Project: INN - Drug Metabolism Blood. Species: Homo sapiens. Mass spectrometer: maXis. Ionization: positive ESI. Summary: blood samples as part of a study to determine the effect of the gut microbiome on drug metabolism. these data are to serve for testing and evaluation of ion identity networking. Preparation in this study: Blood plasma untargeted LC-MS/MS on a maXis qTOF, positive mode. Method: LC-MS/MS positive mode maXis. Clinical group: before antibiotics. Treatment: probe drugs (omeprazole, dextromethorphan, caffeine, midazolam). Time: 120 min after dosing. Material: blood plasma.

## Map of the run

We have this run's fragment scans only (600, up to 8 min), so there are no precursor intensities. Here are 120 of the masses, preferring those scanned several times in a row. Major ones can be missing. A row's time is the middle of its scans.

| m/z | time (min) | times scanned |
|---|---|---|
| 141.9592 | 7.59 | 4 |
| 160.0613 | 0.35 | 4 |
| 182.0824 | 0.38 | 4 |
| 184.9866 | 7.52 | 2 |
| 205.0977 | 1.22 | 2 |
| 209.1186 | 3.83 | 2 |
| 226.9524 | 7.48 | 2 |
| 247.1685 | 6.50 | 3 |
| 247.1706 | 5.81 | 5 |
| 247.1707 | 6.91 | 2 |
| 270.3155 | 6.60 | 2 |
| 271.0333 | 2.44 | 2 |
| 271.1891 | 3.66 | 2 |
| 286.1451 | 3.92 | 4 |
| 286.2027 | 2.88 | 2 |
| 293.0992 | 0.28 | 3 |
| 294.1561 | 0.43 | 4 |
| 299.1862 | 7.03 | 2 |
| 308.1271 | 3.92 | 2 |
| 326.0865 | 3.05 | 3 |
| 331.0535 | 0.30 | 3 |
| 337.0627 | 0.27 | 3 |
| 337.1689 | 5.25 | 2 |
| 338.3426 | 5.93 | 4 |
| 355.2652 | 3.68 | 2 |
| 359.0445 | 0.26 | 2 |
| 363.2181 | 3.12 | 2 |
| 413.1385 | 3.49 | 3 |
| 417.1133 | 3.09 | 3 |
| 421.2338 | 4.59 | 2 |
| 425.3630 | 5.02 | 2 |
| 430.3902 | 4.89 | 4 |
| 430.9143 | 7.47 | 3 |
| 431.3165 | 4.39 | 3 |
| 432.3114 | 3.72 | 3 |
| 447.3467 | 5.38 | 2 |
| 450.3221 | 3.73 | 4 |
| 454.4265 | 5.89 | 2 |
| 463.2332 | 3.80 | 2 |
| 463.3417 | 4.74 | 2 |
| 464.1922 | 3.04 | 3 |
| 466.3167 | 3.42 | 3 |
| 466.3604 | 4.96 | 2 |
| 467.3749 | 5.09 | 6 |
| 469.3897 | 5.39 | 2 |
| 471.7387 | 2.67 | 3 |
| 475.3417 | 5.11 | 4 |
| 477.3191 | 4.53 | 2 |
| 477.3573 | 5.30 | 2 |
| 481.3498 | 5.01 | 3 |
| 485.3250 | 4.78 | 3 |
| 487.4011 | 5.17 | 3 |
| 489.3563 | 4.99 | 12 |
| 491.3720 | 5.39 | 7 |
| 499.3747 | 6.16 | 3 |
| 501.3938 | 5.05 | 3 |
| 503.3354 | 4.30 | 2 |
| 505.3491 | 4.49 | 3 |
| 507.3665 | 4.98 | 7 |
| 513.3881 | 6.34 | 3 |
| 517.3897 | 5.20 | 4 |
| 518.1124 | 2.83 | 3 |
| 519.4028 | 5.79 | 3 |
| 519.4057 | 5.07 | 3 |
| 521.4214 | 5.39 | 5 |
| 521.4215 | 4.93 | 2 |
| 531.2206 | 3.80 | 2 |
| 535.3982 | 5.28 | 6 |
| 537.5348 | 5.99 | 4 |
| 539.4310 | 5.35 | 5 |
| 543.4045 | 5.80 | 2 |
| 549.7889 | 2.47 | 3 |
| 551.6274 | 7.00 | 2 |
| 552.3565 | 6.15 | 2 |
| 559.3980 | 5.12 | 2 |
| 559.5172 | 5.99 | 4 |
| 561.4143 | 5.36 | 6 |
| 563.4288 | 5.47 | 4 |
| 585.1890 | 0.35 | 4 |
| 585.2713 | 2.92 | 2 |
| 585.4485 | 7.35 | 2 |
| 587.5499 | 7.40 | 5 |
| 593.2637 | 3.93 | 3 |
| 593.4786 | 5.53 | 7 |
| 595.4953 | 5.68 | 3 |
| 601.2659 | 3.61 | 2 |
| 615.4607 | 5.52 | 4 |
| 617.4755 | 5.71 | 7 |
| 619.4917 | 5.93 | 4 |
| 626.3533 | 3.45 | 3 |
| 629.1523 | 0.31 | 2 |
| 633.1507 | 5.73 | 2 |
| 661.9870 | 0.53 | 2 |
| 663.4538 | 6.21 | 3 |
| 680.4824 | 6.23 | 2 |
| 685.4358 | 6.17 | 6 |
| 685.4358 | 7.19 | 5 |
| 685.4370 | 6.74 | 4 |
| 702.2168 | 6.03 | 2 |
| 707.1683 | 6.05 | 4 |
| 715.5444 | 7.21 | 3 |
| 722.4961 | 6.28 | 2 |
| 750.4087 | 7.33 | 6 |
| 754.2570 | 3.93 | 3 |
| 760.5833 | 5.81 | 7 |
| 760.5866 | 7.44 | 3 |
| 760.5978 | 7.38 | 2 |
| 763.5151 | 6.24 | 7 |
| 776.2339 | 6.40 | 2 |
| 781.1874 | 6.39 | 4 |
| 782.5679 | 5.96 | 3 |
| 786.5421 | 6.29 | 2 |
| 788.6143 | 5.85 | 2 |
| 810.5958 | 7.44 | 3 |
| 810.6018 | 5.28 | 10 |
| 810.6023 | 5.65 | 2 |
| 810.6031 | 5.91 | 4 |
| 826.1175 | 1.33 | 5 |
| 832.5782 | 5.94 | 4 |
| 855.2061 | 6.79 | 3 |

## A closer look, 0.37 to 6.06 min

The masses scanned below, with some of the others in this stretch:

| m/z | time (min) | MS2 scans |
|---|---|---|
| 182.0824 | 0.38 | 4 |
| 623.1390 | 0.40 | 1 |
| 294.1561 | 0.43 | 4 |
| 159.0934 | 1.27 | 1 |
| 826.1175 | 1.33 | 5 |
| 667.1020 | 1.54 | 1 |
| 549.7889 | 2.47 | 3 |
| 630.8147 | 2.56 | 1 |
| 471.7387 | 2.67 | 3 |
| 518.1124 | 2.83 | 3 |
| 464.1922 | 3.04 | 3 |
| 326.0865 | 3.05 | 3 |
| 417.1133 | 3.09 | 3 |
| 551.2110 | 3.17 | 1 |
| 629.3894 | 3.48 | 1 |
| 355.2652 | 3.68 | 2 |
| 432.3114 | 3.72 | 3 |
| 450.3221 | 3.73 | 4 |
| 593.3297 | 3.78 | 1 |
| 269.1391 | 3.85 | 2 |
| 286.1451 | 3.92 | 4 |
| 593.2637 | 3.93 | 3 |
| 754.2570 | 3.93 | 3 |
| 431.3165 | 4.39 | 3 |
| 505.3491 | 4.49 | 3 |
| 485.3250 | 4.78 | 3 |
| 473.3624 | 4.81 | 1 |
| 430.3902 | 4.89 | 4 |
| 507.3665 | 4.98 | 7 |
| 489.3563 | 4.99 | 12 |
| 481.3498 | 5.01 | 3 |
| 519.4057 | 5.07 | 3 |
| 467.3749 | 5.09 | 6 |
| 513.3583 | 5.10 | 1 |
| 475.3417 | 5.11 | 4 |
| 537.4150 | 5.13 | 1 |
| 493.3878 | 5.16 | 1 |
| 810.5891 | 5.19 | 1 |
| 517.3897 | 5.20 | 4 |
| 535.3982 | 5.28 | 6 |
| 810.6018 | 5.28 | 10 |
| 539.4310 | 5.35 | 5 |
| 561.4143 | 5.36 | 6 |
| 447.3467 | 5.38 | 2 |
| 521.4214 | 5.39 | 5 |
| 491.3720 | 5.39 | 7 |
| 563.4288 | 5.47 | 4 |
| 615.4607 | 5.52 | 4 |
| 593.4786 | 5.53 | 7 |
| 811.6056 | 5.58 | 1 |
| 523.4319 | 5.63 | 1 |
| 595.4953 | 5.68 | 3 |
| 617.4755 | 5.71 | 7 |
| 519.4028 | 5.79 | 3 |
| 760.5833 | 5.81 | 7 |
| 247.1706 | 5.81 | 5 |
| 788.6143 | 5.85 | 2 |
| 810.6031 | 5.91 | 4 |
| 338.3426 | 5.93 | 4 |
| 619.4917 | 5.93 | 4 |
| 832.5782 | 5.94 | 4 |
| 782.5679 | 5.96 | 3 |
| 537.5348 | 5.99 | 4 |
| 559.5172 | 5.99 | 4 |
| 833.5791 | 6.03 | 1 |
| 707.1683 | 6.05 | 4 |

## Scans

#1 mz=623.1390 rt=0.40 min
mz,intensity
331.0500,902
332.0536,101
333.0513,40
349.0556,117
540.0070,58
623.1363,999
Ranked ion formulas (unconfirmed): C31H27O14+, score 0.19.

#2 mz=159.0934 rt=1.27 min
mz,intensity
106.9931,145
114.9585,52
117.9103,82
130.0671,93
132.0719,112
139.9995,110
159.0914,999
Tentative composition C10H11N2+. A better scan would help confirm this.

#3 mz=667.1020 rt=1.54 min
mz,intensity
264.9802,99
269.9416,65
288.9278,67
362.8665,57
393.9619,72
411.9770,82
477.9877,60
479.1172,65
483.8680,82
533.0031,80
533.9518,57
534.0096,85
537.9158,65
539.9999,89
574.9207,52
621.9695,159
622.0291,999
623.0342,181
Ranked ion formulas (unconfirmed): C20H30N4NaO16P2+, score 0.13.

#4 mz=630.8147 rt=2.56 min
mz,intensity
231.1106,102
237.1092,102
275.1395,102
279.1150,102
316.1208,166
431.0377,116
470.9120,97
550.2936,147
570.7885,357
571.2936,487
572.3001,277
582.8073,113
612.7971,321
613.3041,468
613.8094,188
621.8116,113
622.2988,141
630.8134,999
Neutral losses: CH4S to 582.8073, C2H4O2 to 570.7885.

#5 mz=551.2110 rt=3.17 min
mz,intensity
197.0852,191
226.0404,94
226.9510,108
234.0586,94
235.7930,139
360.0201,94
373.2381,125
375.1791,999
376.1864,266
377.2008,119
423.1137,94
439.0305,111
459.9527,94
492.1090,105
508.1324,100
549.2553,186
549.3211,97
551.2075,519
Neutral losses: C6H8O6 to 375.1791. Tentative composition C25H36NaO12+. A better scan would help confirm this. Estimated probability 0.82.

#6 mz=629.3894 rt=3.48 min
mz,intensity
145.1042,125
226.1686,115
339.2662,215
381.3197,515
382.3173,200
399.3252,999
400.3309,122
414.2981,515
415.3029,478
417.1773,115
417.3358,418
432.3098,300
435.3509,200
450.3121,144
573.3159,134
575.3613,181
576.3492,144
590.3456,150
Neutral losses: 3 H2O to 575.3613. Peaks explained: 417.3358 C27H45O3+, 415.3029 C23H43O6+, 399.3252 C27H43O2+. Tentative composition C33H57O11+. Estimated probability 0.59.
Structure candidates for C33H56O11 [M+H]+, most likely first: CC(CC(CC(C)(C)O)OC1OC(C(=O)O)C(O)C(O)C1O)C1CCC2C3C(O)CC4CC(O)CCC4(C)C3CC(O)C12C (0.19); something else (0.81)

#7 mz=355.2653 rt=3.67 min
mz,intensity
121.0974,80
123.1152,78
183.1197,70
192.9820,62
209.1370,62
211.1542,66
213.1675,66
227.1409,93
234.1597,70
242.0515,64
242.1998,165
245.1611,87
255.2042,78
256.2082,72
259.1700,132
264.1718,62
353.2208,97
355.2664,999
Tentative composition C24H35O2+. A better scan would help confirm this.

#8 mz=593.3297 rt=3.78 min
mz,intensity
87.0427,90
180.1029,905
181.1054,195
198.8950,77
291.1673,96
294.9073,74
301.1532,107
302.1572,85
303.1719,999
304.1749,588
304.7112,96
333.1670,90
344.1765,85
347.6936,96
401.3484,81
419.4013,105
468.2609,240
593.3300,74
C33H45N4O6+; most likely C33H44N4O6 as [M+H]+. No structure assigned. Estimated probability 0.75. Likely class: Tetrapyrroles and derivatives.
Structure candidates for C33H44N4O6 [M+H]+, most likely first: Urobilinogen, CCC1=C(C)C(Cc2[nH]c(Cc3[nH]c(CC4NC(=O)C(C)=C4CC)c(C)c3CCC(=O)O)c(CCC(=O)O)c2C)NC1=O (0.47); something else (0.53)

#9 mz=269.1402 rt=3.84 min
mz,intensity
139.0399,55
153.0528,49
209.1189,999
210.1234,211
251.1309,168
Neutral losses: H2O to 251.1309, C2H4O2 to 209.1189. [M+H]+ of C14H20O5; best candidate, uncertain: CCCCCc1oc(CCC(=O)O)c(C(=O)O)c1C. Estimated probability 0.63.
Structure candidates for C14H20O5 [M+H]+, most likely first: CCCCCc1oc(CCC(=O)O)c(C(=O)O)c1C (0.63); something else (0.37)

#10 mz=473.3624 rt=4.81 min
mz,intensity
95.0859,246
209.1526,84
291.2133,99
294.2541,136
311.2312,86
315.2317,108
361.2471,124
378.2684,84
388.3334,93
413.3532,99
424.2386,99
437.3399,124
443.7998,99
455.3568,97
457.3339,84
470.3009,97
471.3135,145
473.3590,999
Neutral losses: 2 H2O to 437.3399. Fragments: 437.3399 C30H45O2+, 95.0859 C7H11+. The ion is C30H49O4+.

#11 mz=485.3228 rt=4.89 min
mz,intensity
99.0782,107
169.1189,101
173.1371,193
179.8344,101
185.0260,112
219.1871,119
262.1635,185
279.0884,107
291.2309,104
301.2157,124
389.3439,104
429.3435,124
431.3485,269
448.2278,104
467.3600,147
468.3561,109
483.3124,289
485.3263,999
Tentative composition C28H46NaO5+. Another ion of the same compound would help confirm this.

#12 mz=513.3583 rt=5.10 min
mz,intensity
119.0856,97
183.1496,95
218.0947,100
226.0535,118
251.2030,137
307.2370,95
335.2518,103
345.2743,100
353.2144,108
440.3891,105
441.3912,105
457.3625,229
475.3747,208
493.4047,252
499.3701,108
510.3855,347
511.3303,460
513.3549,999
Tentative composition C30H50NaO5+. A better scan would help confirm this. Much of the strong signal is not assigned to this ion.

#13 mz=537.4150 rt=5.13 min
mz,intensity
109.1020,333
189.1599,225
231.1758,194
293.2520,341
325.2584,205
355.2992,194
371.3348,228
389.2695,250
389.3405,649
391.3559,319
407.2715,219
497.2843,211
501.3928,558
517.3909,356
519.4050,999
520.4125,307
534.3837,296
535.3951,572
Neutral losses: H2O to 519.4050, 2 H2O to 501.3928, C6H10O4 to 391.3559. Tentative composition C32H57O6+. A better scan would help confirm this.

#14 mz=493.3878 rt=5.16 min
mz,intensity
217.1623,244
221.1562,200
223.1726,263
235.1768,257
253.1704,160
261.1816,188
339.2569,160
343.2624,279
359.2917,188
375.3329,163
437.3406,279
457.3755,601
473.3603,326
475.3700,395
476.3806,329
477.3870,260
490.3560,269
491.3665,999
Tentative composition C30H53O5+. A better scan would help confirm this. Much of the strong signal is not assigned to this ion.

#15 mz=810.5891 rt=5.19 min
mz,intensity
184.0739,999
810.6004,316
Tentative composition C44H86NNaO8P+. Estimated probability 0.89. Likely class: Glycerophospholipids. Another ion of the same compound would help confirm this.

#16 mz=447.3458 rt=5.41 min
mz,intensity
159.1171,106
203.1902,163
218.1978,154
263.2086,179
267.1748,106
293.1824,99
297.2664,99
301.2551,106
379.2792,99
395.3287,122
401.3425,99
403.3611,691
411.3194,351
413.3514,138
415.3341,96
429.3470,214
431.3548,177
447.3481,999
Neutral losses: CH2O2 to 401.3425, C5H8 to 379.2792. Tentative composition C28H47O4+. A better scan would help confirm this.

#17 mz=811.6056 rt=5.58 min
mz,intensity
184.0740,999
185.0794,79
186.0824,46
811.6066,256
Likely the lipid PC 38:4 (C46H84NO8P, [M+H]+). What was isolated is the M+1 isotope of that ion. Estimated probability 0.84.

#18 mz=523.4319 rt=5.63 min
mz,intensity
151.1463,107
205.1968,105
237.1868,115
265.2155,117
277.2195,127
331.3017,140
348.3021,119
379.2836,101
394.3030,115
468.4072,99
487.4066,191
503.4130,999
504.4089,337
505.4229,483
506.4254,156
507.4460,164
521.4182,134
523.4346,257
Neutral losses: H2O to 505.4229, 2 H2O to 487.4066.

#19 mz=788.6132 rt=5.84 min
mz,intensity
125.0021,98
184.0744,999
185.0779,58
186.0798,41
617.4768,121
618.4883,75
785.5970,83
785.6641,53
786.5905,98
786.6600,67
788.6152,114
Level 3: PC 36:1 | C44H86NO8P | [M+H]+.

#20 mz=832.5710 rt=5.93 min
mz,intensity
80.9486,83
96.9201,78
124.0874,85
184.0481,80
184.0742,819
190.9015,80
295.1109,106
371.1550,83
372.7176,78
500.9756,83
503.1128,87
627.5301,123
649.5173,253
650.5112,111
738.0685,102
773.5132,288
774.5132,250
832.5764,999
Comes out with scan 19, and together they fit one molecule, C44H86NO8P, as [M+H]+ there and [M+2Na-H]+ here. Going by this scan only: C44H83NO11P+; most likely C44H82NO11P as [M+H]+. No structure assigned. Estimated probability 0.74.
Structure candidates for C44H82NO11P [M+H]+, most likely first: p-isopgf2-pc, CCCCCCCCCCCCCCCC(=O)OCC(COP(=O)([O-])OCC[N+](C)(C)C)OC(=O)CCCC=CCC1C(O)CC(O)C1C=CC(O)CCCCC (0.20); CCCCCCCCCCCCCCCCOCC(COP(=O)([O-])OCC[N+](C)(C)C)OC(=O)CCCC=CCC1C2CC(OO2)C1C=CC(CCCCC)OO (0.04); something else (0.76)

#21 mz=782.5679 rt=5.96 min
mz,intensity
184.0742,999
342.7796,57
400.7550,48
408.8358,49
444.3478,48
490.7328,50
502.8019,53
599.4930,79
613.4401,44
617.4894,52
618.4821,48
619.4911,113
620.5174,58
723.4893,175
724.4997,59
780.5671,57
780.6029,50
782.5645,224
Neutral losses: C3H9N to 723.4893. Assigned ions: 724.4997 C40H71NO8P+, 723.4893 C41H72O8P+, 620.5174 C38H71NO3P+, 444.3478 C28H46NO3+. Tentatively the lipid PC 36:4 (C44H80NO8P, [M+H]+). Estimated probability 0.62.

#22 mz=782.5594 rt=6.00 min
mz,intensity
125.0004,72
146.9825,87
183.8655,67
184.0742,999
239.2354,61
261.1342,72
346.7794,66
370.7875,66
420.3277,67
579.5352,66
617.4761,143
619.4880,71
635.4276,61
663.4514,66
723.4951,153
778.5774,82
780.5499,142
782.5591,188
Tentative composition C42H82NNaO8P+. A better scan would help confirm this. Estimated probability 0.56.

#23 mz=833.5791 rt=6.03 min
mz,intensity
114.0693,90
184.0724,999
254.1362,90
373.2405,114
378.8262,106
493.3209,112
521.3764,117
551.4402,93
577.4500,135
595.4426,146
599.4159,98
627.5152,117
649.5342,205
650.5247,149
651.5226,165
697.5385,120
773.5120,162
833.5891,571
Assigned product ions: 773.5120 C45H74O8P+, 184.0724 C5H15NO4P+. Tentatively the lipid PE 42:8 (C47H78NO8P, [M+NH4]+). Estimated probability 0.58.

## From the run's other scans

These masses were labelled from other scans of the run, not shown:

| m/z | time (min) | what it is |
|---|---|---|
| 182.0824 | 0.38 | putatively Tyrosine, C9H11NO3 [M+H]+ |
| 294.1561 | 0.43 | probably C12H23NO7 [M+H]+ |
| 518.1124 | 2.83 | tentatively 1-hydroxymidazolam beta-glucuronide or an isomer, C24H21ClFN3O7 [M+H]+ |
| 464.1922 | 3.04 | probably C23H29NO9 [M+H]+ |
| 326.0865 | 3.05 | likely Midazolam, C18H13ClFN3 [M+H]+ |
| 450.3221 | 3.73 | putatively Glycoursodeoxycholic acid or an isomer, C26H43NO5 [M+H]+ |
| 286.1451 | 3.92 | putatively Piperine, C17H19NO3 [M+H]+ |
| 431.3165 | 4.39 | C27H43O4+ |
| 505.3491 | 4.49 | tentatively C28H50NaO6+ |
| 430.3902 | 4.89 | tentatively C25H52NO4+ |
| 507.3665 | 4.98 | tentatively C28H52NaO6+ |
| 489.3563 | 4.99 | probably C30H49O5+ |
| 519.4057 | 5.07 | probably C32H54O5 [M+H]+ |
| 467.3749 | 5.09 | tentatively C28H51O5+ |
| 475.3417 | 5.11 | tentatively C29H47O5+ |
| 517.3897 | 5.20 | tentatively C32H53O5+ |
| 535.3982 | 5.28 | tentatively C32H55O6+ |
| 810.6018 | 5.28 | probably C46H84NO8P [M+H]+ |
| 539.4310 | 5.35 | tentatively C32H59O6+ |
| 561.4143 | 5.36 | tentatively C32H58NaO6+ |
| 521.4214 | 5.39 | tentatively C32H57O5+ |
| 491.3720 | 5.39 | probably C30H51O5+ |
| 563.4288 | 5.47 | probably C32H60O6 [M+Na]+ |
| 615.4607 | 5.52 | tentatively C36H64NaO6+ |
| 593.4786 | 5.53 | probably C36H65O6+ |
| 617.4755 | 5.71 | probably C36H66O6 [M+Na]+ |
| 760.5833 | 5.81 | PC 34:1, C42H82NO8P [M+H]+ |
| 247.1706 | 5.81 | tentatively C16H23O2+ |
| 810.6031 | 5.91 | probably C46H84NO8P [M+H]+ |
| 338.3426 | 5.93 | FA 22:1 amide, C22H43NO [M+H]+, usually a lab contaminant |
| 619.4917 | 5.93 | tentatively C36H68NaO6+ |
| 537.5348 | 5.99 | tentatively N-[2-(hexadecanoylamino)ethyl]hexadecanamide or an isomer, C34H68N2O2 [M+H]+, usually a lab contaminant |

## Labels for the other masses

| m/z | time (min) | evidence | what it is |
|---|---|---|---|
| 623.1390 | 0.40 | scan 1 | unknown |
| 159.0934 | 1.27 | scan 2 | tentatively C10H11N2+ |
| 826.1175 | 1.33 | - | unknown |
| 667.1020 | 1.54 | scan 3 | unknown |
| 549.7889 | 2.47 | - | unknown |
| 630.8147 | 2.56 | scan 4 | unknown |
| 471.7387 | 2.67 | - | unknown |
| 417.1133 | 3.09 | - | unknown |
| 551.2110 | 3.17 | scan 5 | tentatively C25H36NaO12+ |
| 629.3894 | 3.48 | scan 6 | tentatively C33H57O11+ |
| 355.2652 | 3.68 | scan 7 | tentatively C24H35O2+ |
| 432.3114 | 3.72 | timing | probably [M+H-H2O]+ of the molecule that gives 450.3221 (putatively Glycoursodeoxycholic acid or an isomer) |
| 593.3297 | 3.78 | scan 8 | probably C33H44N4O6 [M+H]+ |
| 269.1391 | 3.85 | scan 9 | tentatively CCCCCc1oc(CCC(=O)O)c(C(=O)O)c1C, C14H20O5 [M+H]+ |
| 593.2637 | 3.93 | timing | probably [2M+Na]+ of the molecule that gives 286.1451 (putatively Piperine) |
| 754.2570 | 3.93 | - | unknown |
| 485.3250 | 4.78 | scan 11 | tentatively C28H46NaO5+ |
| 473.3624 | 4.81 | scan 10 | probably C30H49O4+ |
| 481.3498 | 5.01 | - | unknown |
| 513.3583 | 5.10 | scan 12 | tentatively C30H50NaO5+ (the spectrum may be mixed) |
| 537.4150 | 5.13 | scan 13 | tentatively C32H57O6+ |
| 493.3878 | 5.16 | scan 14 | tentatively C30H53O5+ (the spectrum may be mixed) |
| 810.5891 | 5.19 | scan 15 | tentatively C44H86NNaO8P+ |
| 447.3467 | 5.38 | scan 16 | tentatively C28H47O4+ |
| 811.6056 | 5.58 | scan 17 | perhaps an isotope peak of C46H85NO8P+ |
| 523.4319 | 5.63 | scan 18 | unknown |
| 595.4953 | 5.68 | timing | probably [M+H]+ of the molecule that gives 617.4755 (C36H66O6) |
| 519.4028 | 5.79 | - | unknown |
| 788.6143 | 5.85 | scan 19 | PC 36:1, C44H86NO8P [M+H]+ |
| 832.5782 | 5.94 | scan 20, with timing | probably C44H82NO11P [M+H]+, though it may just be [M+2Na-H]+ of the molecule that gives 788.6143 (PC 36:1) |
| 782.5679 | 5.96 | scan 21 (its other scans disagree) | tentatively PC 36:4, C44H80NO8P [M+H]+ |
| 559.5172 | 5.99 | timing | probably [M+Na]+ of the molecule that gives 537.5348 (tentatively N-[2-(hexadecanoylamino)ethyl]hexadecanamide or an isomer), usually a lab contaminant |
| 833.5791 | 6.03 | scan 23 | tentatively PE 42:8, C47H78NO8P [M+NH4]+ |
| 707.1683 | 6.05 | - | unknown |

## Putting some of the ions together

- At 3.73 min, 2 masses probably come from one molecule, putatively Glycoursodeoxycholic acid or an isomer (C26H43NO5): 450.3221 [M+H]+ and 432.3114 [M+H-H2O]+.
- At 3.92 min, 2 masses probably come from one molecule, putatively Piperine (C17H19NO3): 286.1451 [M+H]+ and 593.2637 [2M+Na]+.
- At 5.71 min, 2 masses probably come from one molecule, C36H66O6: 617.4755 [M+Na]+ and 595.4953 [M+H]+.
- At 5.99 min, 2 masses probably come from one molecule, tentatively N-[2-(hexadecanoylamino)ethyl]hexadecanamide or an isomer (C34H68N2O2), usually a lab contaminant: 537.5348 [M+H]+ and 559.5172 [M+Na]+.